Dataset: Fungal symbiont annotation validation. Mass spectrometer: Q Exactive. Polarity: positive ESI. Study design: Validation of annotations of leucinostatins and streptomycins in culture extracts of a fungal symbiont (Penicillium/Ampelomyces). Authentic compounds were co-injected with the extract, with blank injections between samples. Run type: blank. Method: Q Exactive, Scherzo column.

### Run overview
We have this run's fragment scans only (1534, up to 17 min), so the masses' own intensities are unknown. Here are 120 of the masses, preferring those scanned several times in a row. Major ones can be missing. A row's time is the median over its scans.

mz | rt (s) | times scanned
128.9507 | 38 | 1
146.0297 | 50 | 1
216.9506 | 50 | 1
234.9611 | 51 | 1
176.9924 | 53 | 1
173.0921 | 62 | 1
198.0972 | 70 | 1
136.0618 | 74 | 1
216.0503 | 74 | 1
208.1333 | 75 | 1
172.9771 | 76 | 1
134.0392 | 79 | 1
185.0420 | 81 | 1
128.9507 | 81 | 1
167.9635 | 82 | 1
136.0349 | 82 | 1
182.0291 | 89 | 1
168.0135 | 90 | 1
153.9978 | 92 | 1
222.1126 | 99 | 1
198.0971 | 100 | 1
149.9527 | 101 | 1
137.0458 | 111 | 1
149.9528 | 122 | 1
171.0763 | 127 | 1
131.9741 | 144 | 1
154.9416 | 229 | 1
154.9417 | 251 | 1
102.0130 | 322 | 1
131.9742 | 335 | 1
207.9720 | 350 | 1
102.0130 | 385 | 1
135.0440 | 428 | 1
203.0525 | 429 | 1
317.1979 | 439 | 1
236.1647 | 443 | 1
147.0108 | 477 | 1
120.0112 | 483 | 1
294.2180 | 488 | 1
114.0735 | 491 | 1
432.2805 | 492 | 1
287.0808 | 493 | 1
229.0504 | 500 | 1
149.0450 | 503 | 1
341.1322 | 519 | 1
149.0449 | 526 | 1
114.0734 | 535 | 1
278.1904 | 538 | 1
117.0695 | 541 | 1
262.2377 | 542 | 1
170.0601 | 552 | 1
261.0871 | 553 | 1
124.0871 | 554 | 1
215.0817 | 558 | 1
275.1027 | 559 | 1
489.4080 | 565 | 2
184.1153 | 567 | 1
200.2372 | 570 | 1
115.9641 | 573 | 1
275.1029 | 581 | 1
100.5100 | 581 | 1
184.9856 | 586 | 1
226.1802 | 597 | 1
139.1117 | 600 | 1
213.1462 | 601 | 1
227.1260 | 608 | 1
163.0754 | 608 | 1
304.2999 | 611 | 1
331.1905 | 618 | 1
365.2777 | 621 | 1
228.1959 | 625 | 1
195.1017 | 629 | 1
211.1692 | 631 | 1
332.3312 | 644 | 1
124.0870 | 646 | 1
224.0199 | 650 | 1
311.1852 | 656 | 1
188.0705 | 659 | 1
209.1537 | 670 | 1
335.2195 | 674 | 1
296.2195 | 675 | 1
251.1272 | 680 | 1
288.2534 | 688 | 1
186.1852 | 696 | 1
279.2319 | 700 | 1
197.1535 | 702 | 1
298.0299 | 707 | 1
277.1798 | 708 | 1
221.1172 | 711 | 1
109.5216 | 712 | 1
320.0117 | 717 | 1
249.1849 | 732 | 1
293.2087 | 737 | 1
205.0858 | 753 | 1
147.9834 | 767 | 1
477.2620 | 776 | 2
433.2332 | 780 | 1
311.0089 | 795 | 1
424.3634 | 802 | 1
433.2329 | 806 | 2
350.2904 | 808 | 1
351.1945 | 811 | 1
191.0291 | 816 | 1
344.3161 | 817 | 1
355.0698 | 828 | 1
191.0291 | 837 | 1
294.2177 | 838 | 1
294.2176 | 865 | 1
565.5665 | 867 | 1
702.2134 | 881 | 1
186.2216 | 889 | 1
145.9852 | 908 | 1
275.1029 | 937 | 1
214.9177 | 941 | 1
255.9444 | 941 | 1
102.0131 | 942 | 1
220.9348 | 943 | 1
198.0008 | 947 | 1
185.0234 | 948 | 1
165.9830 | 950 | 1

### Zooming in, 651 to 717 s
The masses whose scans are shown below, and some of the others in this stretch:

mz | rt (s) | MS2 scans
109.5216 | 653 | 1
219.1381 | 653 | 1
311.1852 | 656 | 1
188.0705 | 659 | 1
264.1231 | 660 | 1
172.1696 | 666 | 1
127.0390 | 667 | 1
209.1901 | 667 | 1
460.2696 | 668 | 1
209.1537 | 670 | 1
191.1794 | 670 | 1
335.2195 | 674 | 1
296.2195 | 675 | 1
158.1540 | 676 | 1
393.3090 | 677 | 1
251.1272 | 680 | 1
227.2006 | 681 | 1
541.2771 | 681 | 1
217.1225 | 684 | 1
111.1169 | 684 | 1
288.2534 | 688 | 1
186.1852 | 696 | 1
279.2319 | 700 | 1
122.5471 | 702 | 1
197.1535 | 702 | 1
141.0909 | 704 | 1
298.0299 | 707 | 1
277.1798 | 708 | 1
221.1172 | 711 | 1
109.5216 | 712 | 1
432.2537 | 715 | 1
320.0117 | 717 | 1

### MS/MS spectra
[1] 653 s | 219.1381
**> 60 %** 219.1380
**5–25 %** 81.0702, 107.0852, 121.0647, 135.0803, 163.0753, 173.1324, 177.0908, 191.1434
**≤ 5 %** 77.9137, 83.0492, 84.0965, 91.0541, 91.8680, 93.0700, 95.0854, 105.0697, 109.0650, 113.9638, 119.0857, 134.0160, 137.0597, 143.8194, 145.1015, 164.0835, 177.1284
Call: Composition C14H19O2+; not identified further.
Peaks: 219.1380 = C14H19O2+ (precursor); 191.1434 = C13H19O+ (CO lost); 177.0908 = C11H13O2+ (C3H6 lost); 173.1324 = C13H17+ (CH2O2 lost); 164.0835 = C10H12O2+•; 163.0753 = C10H11O2+ (C4H8 lost); 145.1015 = C11H13+ (C3H6O2 lost); 137.0597 = C8H9O2+ (C6H10 lost); 135.0803 = C9H11O+ (C5H8O lost); 121.0647 = C8H9O+ (C6H10O lost); 119.0857 = C9H11+ (C5H8O2 lost); 109.0650 = C7H9O+ (C7H10O lost); 107.0852 = C8H11+ (C6H8O2 lost); 105.0697 = C8H9+ (C6H10O2 lost); 95.0854 = C7H11+ (C7H8O2 lost); 93.0700 = C7H9+ (C7H10O2 lost); 91.0541 = C7H7+ (C7H12O2 lost); 83.0492 = C5H7O+ (C9H12O lost); 81.0702 = C6H9+ (C8H10O2 lost)

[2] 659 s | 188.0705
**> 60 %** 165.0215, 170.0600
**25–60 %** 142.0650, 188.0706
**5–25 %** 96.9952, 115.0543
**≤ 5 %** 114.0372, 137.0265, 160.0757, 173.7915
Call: Composition C11H10NO2+; not identified further.
Peaks: 188.0706 = C11H10NO2+ (precursor); 170.0600 = C11H8NO+ (H2O lost); 142.0650 = C10H8N+ (CH2O2 lost); 115.0543 = C9H7+ (C2H3NO2 lost)

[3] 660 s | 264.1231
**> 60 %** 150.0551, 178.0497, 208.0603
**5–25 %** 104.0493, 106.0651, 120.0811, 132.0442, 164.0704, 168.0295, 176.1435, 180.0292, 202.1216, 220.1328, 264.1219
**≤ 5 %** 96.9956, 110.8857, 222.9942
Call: C14H18NO4+; most likely C14H17NO4 as [M+H]+. No structure assigned.
Peaks: 264.1219 = C14H18NO4+ (precursor); 220.1328 = C13H18NO2+ (CO2 lost); 208.0603 = C10H10NO4+ (C4H8 lost); 180.0292 = C8H6NO4+ (C6H12 lost); 178.0497 = C9H8NO3+ (C5H10O lost); 176.1435 = C12H18N+ (C2O4 lost); 168.0295 = C7H6NO4+ (C7H12 lost); 164.0704 = C9H10NO2+ (C5H8O2 lost); 150.0551 = C8H8NO2+ (C6H10O2 lost); 132.0442 = C8H6NO+ (C6H12O3 lost); 120.0811 = C8H10N+ (C6H8O4 lost); 106.0651 = C7H8N+ (C7H10O4 lost); 104.0493 = C7H6N+ (C7H12O4 lost)

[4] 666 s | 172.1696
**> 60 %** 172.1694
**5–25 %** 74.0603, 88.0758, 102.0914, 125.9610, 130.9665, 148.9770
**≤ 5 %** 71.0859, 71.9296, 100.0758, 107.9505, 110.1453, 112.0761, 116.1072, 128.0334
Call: C10H22NO+; most likely C10H21NO as [M+H]+. No structure assigned.
Possible structures for C10H21NO [M+H]+ (probability): Decanamide, CCCCCCCCCC(N)=O: 12%; N,N-Dimethyloctanamide, CCCCCCCC(=O)N(C)C: 7%; none of these: 81%
Peaks: 172.1694 = C10H22NO+ (precursor); 116.1072 = C6H14NO+ (C4H8 lost); 102.0914 = C5H12NO+ (C5H10 lost); 100.0758 = C5H10NO+ (C5H12 lost); 88.0758 = C4H10NO+ (C6H12 lost); 74.0603 = C3H8NO+ (C7H14 lost); 71.0859 = C5H11+ (C5H11NO lost)

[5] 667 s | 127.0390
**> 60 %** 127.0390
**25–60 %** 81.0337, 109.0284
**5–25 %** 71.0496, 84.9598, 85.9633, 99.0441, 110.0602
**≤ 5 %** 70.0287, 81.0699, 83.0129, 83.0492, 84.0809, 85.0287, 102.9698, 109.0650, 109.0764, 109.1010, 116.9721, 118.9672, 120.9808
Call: Ion formula probably C6H7O3+. The call may need more than this one scan.
Peaks: 127.0390 = C6H7O3+ (precursor); 109.0284 = C6H5O2+ (H2O lost); 99.0441 = C5H7O2+ (CO lost); 85.0287 = C4H5O2+ (C2H2O lost); 83.0492 = C5H7O+ (CO2 lost); 83.0129 = C4H3O2+ (C2H4O lost); 81.0337 = C5H5O+ (CH2O2 lost); 71.0496 = C4H7O+ (C2O2 lost)

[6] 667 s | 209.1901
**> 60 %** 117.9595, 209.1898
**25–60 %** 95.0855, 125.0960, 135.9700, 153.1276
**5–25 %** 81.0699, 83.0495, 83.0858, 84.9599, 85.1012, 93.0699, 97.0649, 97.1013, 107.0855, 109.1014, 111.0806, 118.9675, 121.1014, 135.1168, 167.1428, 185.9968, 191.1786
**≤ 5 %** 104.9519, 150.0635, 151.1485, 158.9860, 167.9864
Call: Composition C14H25O+; not identified further.
Peaks: 209.1898 = C14H25O+ (precursor); 191.1786 = C14H23+ (H2O lost); 167.1428 = C11H19O+ (C3H6 lost); 153.1276 = C10H17O+ (C4H8 lost); 151.1485 = C11H19+ (C3H6O lost); 135.1168 = C10H15+ (C4H10O lost); 125.0960 = C8H13O+ (C6H12 lost); 121.1014 = C9H13+ (C5H12O lost); 111.0806 = C7H11O+ (C7H14 lost); 109.1014 = C8H13+ (C6H12O lost); 107.0855 = C8H11+ (C6H14O lost); 97.1013 = C7H13+ (C7H12O lost); 97.0649 = C6H9O+ (C8H16 lost); 95.0855 = C7H11+ (C7H14O lost); 93.0699 = C7H9+ (C7H16O lost); 85.1012 = C6H13+ (C8H12O lost); 83.0858 = C6H11+ (C8H14O lost); 83.0495 = C5H7O+ (C9H18 lost); 81.0699 = C6H9+ (C8H16O lost)

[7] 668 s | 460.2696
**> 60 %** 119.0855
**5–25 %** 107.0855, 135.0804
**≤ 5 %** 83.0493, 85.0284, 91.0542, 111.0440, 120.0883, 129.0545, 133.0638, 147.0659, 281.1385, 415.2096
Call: Formula candidates: C26H38NO6+ 0.87. If C26H38NO6+: peaks explained: 135.0804 C9H11O+, 119.0855 C9H11+, 107.0855 C8H11+. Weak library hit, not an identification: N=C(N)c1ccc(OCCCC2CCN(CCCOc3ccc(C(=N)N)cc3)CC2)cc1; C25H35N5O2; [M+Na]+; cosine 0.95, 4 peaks.

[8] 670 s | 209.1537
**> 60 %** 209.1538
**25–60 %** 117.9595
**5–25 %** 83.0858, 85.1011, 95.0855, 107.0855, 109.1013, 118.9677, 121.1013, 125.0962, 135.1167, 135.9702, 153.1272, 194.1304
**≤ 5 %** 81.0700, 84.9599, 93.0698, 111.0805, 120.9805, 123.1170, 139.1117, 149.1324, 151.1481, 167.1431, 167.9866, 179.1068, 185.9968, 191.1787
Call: C13H21O2+; most likely C13H20O2 as [M+H]+. No structure assigned.
Peaks: 209.1538 = C13H21O2+ (precursor); 194.1304 = C12H18O2+•; 179.1068 = C11H15O2+ (C2H6 lost); 167.1431 = C11H19O+ (C2H2O lost); 153.1272 = C10H17O+ (C3H4O lost); 151.1481 = C11H19+ (C2H2O2 lost); 149.1324 = C11H17+ (C2H4O2 lost); 139.1117 = C9H15O+ (C4H6O lost); 135.1167 = C10H15+ (C3H6O2 lost); 125.0962 = C8H13O+ (C5H8O lost); 123.1170 = C9H15+ (C4H6O2 lost); 121.1013 = C9H13+ (C4H8O2 lost); 111.0805 = C7H11O+ (C6H10O lost); 109.1013 = C8H13+ (C5H8O2 lost); 107.0855 = C8H11+ (C5H10O2 lost); 95.0855 = C7H11+ (C6H10O2 lost); 93.0698 = C7H9+ (C6H12O2 lost); 85.1011 = C6H13+ (C7H8O2 lost); 83.0858 = C6H11+ (C7H10O2 lost); 81.0700 = C6H9+ (C7H12O2 lost)

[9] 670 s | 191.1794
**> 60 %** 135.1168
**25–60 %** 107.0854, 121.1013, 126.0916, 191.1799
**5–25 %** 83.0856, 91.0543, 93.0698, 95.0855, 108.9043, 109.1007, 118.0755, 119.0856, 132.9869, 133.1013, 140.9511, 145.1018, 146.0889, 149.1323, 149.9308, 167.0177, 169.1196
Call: Composition C14H23+; not identified further.
Possible structures for C14H24O [M+H-H2O]+ (probability): CC(C)=CC1(O)C2(C)CCC(C2)C1(C)C: 8%; 2-methyl-4-(2,6,6-trimethylcyclohexen-1-yl)but-3-en-2-ol, CC1=C(C=CC(C)(C)O)C(C)(C)CCC1: 4%; 1,2,3,3,5,6-hexamethylbicyclo[2.2.2]oct-5-en-2-ol, CC1=C(C)C2(C)CCC1C(C)(C)C2(C)O: 3%; none of these: 85%
Peaks: 191.1799 = C14H23+ (precursor); 149.1323 = C11H17+ (C3H6 lost); 135.1168 = C10H15+ (C4H8 lost); 133.1013 = C10H13+ (C4H10 lost); 121.1013 = C9H13+ (C5H10 lost); 119.0856 = C9H11+ (C5H12 lost); 109.1007 = C8H13+ (C6H10 lost); 107.0854 = C8H11+ (C6H12 lost); 95.0855 = C7H11+ (C7H12 lost); 93.0698 = C7H9+ (C7H14 lost); 91.0543 = C7H7+ (C7H16 lost); 83.0856 = C6H11+ (C8H12 lost)

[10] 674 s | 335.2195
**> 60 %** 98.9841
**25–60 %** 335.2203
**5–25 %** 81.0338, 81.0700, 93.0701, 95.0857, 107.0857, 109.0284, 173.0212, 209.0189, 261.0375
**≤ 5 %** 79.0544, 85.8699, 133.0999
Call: Ion formula probably C18H32NaO4+. The call may need more than this one scan.
Peaks: 335.2203 = C18H32NaO4+ (precursor); 109.0284 = C6H5O2+; 107.0857 = C8H11+; 95.0857 = C7H11+; 93.0701 = C7H9+; 81.0700 = C6H9+; 81.0338 = C5H5O+; 79.0544 = C6H7+

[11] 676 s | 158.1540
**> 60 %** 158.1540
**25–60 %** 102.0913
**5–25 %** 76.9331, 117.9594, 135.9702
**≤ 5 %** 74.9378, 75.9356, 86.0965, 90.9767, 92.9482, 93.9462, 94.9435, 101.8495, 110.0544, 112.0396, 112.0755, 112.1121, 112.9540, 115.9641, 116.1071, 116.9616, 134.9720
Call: C9H20NO+; most likely C9H19NO as [M+H]+. No structure assigned.
Peaks: 158.1540 = C9H20NO+ (precursor); 112.1121 = C7H14N+ (C2H6O lost); 102.0913 = C5H12NO+ (C4H8 lost)

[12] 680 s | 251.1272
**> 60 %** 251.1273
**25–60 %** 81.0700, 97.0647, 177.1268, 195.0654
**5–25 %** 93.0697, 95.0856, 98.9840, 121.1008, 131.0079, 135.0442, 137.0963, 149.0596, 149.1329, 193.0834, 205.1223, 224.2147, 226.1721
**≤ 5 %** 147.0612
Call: C14H19O4+; most likely C14H18O4 as [M+H]+. No structure assigned.
Possible structures for C14H18O4 [M+H]+ (probability): CC1=C(C)C2(C)OC1(C)C1(C)C(=O)OC(=O)C21C: 8%; 3,6-ditert-butylfuro[3,2-b]furan-2,5-dione, CC(C)(C)C1=C2OC(=O)C(C(C)(C)C)=C2OC1=O: 5%; C=CC1(C)COC(=O)C12OC(C(C)CC)=CC2=O: 3%; none of these: 84%
Peaks: 251.1273 = C14H19O4+ (precursor); 205.1223 = C13H17O2+ (CH2O2 lost); 195.0654 = C10H11O4+ (C4H8 lost); 177.1268 = C12H17O+ (C2H2O3 lost); 149.1329 = C11H17+ (C3H2O4 lost); 149.0596 = C9H9O2+ (C5H10O2 lost); 137.0963 = C9H13O+ (C5H6O3 lost); 135.0442 = C8H7O2+ (C6H12O2 lost); 121.1008 = C9H13+ (C5H6O4 lost); 97.0647 = C6H9O+ (C8H10O3 lost); 95.0856 = C7H11+ (C7H8O4 lost); 93.0697 = C7H9+ (C7H10O4 lost); 81.0700 = C6H9+ (C8H10O4 lost)

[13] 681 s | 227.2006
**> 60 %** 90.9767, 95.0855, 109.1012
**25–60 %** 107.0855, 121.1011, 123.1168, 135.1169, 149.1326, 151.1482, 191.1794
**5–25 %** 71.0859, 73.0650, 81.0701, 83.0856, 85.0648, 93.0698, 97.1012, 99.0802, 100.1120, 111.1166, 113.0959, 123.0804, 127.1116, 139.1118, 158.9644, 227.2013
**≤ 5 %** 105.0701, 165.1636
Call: C14H27O2+; most likely C14H26O2 as [M+H]+. No structure assigned.
Peaks: 227.2013 = C14H27O2+ (precursor); 191.1794 = C14H23+ (2 H2O lost); 165.1636 = C12H21+ (C2H6O2 lost); 151.1482 = C11H19+ (C3H8O2 lost); 149.1326 = C11H17+; 139.1118 = C9H15O+ (C5H12O lost); 127.1116 = C8H15O+ (C6H12O lost); 123.1168 = C9H15+ (C5H12O2 lost); 123.0804 = C8H11O+; 121.1011 = C9H13+; 113.0959 = C7H13O+ (C7H14O lost); 111.1166 = C8H15+ (C6H12O2 lost); 109.1012 = C8H13+ (C6H14O2 lost); 107.0855 = C8H11+; 99.0802 = C6H11O+ (C8H16O lost); 97.1012 = C7H13+ (C7H14O2 lost); 95.0855 = C7H11+ (C7H16O2 lost); 93.0698 = C7H9+; 85.0648 = C5H9O+ (C9H18O lost); 83.0856 = C6H11+ (C8H16O2 lost); 81.0701 = C6H9+ (C8H18O2 lost); 73.0650 = C4H9O+ (C10H18O lost); 71.0859 = C5H11+ (C9H16O2 lost)

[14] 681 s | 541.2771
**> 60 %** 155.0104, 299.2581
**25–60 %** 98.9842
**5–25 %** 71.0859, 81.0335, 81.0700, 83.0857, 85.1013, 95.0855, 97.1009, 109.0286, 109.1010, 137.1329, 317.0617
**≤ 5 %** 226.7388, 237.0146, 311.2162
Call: Tentatively the lipid LPI 15:0 (C24H47O12P, [M+H-H2O]+).
Peaks: 299.2581 = C18H35O3+; 155.0104 = C3H8O5P+; 137.1329 = C10H17+; 109.1010 = C8H13+; 109.0286 = C6H5O2+; 98.9842 = H4O4P+; 97.1009 = C7H13+; 95.0855 = C7H11+; 85.1013 = C6H13+; 83.0857 = C6H11+; 81.0700 = C6H9+; 81.0335 = C5H5O+; 71.0859 = C5H11+

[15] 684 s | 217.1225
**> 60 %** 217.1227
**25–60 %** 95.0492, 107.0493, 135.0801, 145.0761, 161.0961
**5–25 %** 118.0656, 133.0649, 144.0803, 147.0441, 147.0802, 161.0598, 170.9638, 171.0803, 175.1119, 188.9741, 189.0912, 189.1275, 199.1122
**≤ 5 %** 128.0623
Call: Composition C14H17O2+; not identified further.
Peaks: 217.1227 = C14H17O2+ (precursor); 199.1122 = C14H15O+ (H2O lost); 189.1275 = C13H17O+ (CO lost); 189.0912 = C12H13O2+ (C2H4 lost); 175.1119 = C12H15O+ (C2H2O lost); 171.0803 = C12H11O+ (C2H6O lost); 161.0961 = C11H13O+ (C3H4O lost); 161.0598 = C10H9O2+ (C4H8 lost); 147.0802 = C10H11O+ (C4H6O lost); 147.0441 = C9H7O2+ (C5H10 lost); 135.0801 = C9H11O+ (C5H6O lost); 133.0649 = C9H9O+ (C5H8O lost); 107.0493 = C7H7O+ (C7H10O lost); 95.0492 = C6H7O+ (C8H10O lost)

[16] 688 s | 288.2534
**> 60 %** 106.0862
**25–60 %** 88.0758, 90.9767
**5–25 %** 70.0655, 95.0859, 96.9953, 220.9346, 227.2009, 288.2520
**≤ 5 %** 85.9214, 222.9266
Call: C16H33NO3, seen as [M+H]+. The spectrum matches Lauryl diethanolamide, CCCCCCCCCCCC(=O)N(CCO)CCO (MSI level 2). Chain, branch and double-bond positions are not determined.
Peaks: 288.2520 = C16H34NO3+ (precursor); 227.2009 = C14H27O2+ (C2H7NO lost); 106.0862 = C4H12NO2+ (C12H22O lost); 95.0859 = C7H11+; 88.0758 = C4H10NO+; 70.0655 = C4H8N+

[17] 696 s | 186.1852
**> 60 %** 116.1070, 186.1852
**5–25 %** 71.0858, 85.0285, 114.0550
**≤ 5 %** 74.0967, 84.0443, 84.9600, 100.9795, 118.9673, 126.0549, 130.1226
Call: C11H24NO+; most likely C11H23NO as [M+H]+. No structure assigned.
Possible structures for C11H23NO [M+H]+ (probability): CCC(C)CNC(=O)C(C)C(C)C (in silico): 15%; 3-methyl-N-(2-methylbutyl)pentanamide, CCC(C)CNC(=O)CC(C)CC: 4%; N-[(2S)-2-methylbutyl]hexanamide, CCCCCC(=O)NCC(C)CC: 4%; N-pentylhexanamide, CCCCCNC(=O)CCCCC: 3%; none of these: 74%
Peaks: 186.1852 = C11H24NO+ (precursor); 116.1070 = C6H14NO+ (C5H10 lost); 71.0858 = C5H11+ (C6H13NO lost)

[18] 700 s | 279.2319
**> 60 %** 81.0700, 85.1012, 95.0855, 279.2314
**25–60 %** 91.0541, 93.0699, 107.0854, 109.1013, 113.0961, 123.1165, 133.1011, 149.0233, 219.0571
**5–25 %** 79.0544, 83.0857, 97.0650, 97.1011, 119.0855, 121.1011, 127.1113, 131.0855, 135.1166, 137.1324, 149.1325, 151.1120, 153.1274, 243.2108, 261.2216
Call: Composition C18H31O2+; not identified further.
Peaks: 279.2314 = C18H31O2+ (precursor); 261.2216 = C18H29O+ (H2O lost); 243.2108 = C18H27+ (2 H2O lost); 153.1274 = C10H17O+ (C8H14O lost); 151.1120 = C10H15O+ (C8H16O lost); 149.1325 = C11H17+ (C7H14O2 lost); 137.1324 = C10H17+ (C8H14O2 lost); 135.1166 = C10H15+ (C8H16O2 lost); 133.1011 = C10H13+ (C8H18O2 lost); 131.0855 = C10H11+; 127.1113 = C8H15O+ (C10H16O lost); 123.1165 = C9H15+ (C9H16O2 lost); 121.1011 = C9H13+ (C9H18O2 lost); 119.0855 = C9H11+ (C9H20O2 lost); 113.0961 = C7H13O+ (C11H18O lost); 109.1013 = C8H13+ (C10H18O2 lost); 107.0854 = C8H11+ (C10H20O2 lost); 97.1011 = C7H13+ (C11H18O2 lost); 97.0650 = C6H9O+ (C12H22O lost); 95.0855 = C7H11+ (C11H20O2 lost); 93.0699 = C7H9+ (C11H22O2 lost); 91.0541 = C7H7+ (C11H24O2 lost); 85.1012 = C6H13+ (C12H18O2 lost); 83.0857 = C6H11+ (C12H20O2 lost); 81.0700 = C6H9+ (C12H22O2 lost); 79.0544 = C6H7+

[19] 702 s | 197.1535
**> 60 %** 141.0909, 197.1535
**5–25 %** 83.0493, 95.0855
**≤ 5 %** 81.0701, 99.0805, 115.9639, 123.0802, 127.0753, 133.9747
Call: Composition C12H21O2+; not identified further.
Peaks: 197.1535 = C12H21O2+ (precursor); 141.0909 = C8H13O2+ (C4H8 lost); 95.0855 = C7H11+ (C5H10O2 lost); 83.0493 = C5H7O+ (C7H14O lost)

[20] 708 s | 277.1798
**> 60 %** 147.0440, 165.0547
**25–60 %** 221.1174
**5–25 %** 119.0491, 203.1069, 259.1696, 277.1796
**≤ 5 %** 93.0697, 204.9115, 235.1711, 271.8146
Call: Composition C17H25O3+; not identified further.
Peaks: 277.1796 = C17H25O3+ (precursor); 259.1696 = C17H23O2+ (H2O lost); 221.1174 = C13H17O3+ (C4H8 lost); 203.1069 = C13H15O2+ (C4H10O lost); 165.0547 = C9H9O3+ (C8H16 lost); 147.0440 = C9H7O2+ (C8H18O lost); 119.0491 = C8H7O+ (C9H18O2 lost)

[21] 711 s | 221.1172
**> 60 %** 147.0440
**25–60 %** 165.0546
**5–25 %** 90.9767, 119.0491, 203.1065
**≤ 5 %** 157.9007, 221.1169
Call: Composition C13H17O3+; not identified further.
Peaks: 221.1169 = C13H17O3+ (precursor); 203.1065 = C13H15O2+ (H2O lost); 165.0546 = C9H9O3+ (C4H8 lost); 147.0440 = C9H7O2+ (C4H10O lost); 119.0491 = C8H7O+ (C5H10O2 lost)

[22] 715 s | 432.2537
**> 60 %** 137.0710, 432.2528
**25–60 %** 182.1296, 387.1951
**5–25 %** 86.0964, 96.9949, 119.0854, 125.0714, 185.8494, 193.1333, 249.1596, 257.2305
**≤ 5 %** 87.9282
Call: Mass differences fit C2H7N to 387.1951.

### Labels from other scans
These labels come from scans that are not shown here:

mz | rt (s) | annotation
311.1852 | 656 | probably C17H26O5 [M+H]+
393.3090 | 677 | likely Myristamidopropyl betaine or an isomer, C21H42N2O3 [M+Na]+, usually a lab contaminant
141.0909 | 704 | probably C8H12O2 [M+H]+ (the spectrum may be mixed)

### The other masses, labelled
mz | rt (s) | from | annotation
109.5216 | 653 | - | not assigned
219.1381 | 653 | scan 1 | C14H19O2+
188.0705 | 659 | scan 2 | C11H10NO2+
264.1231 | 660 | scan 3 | probably C14H17NO4 [M+H]+
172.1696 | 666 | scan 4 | probably C10H21NO [M+H]+
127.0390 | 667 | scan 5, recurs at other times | tentatively C6H7O3+ (perhaps background, or a peak's tail)
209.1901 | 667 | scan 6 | C14H25O+
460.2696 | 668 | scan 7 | not assigned
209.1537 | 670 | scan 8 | probably C13H20O2 [M+H]+
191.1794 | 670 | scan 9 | C14H23+
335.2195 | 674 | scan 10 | tentatively C18H32NaO4+
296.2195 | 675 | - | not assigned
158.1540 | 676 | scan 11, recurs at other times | probably C9H19NO [M+H]+ (perhaps background, or a peak's tail)
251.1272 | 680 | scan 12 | probably C14H18O4 [M+H]+
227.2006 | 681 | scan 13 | probably C14H26O2 [M+H]+
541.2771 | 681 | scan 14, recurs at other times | tentatively LPI 15:0, C24H47O12P [M+H-H2O]+ (perhaps background, or a peak's tail)
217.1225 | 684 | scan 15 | C14H17O2+
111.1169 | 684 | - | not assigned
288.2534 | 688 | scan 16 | putatively Lauryl diethanolamide or an isomer, C16H33NO3 [M+H]+, usually a lab contaminant
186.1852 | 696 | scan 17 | probably C11H23NO [M+H]+
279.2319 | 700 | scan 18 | C18H31O2+
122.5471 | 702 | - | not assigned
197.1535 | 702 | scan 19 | C12H21O2+
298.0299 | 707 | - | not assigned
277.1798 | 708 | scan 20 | C17H25O3+
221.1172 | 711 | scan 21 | C13H17O3+
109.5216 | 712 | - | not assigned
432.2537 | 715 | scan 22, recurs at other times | not assigned (perhaps background, or a peak's tail)
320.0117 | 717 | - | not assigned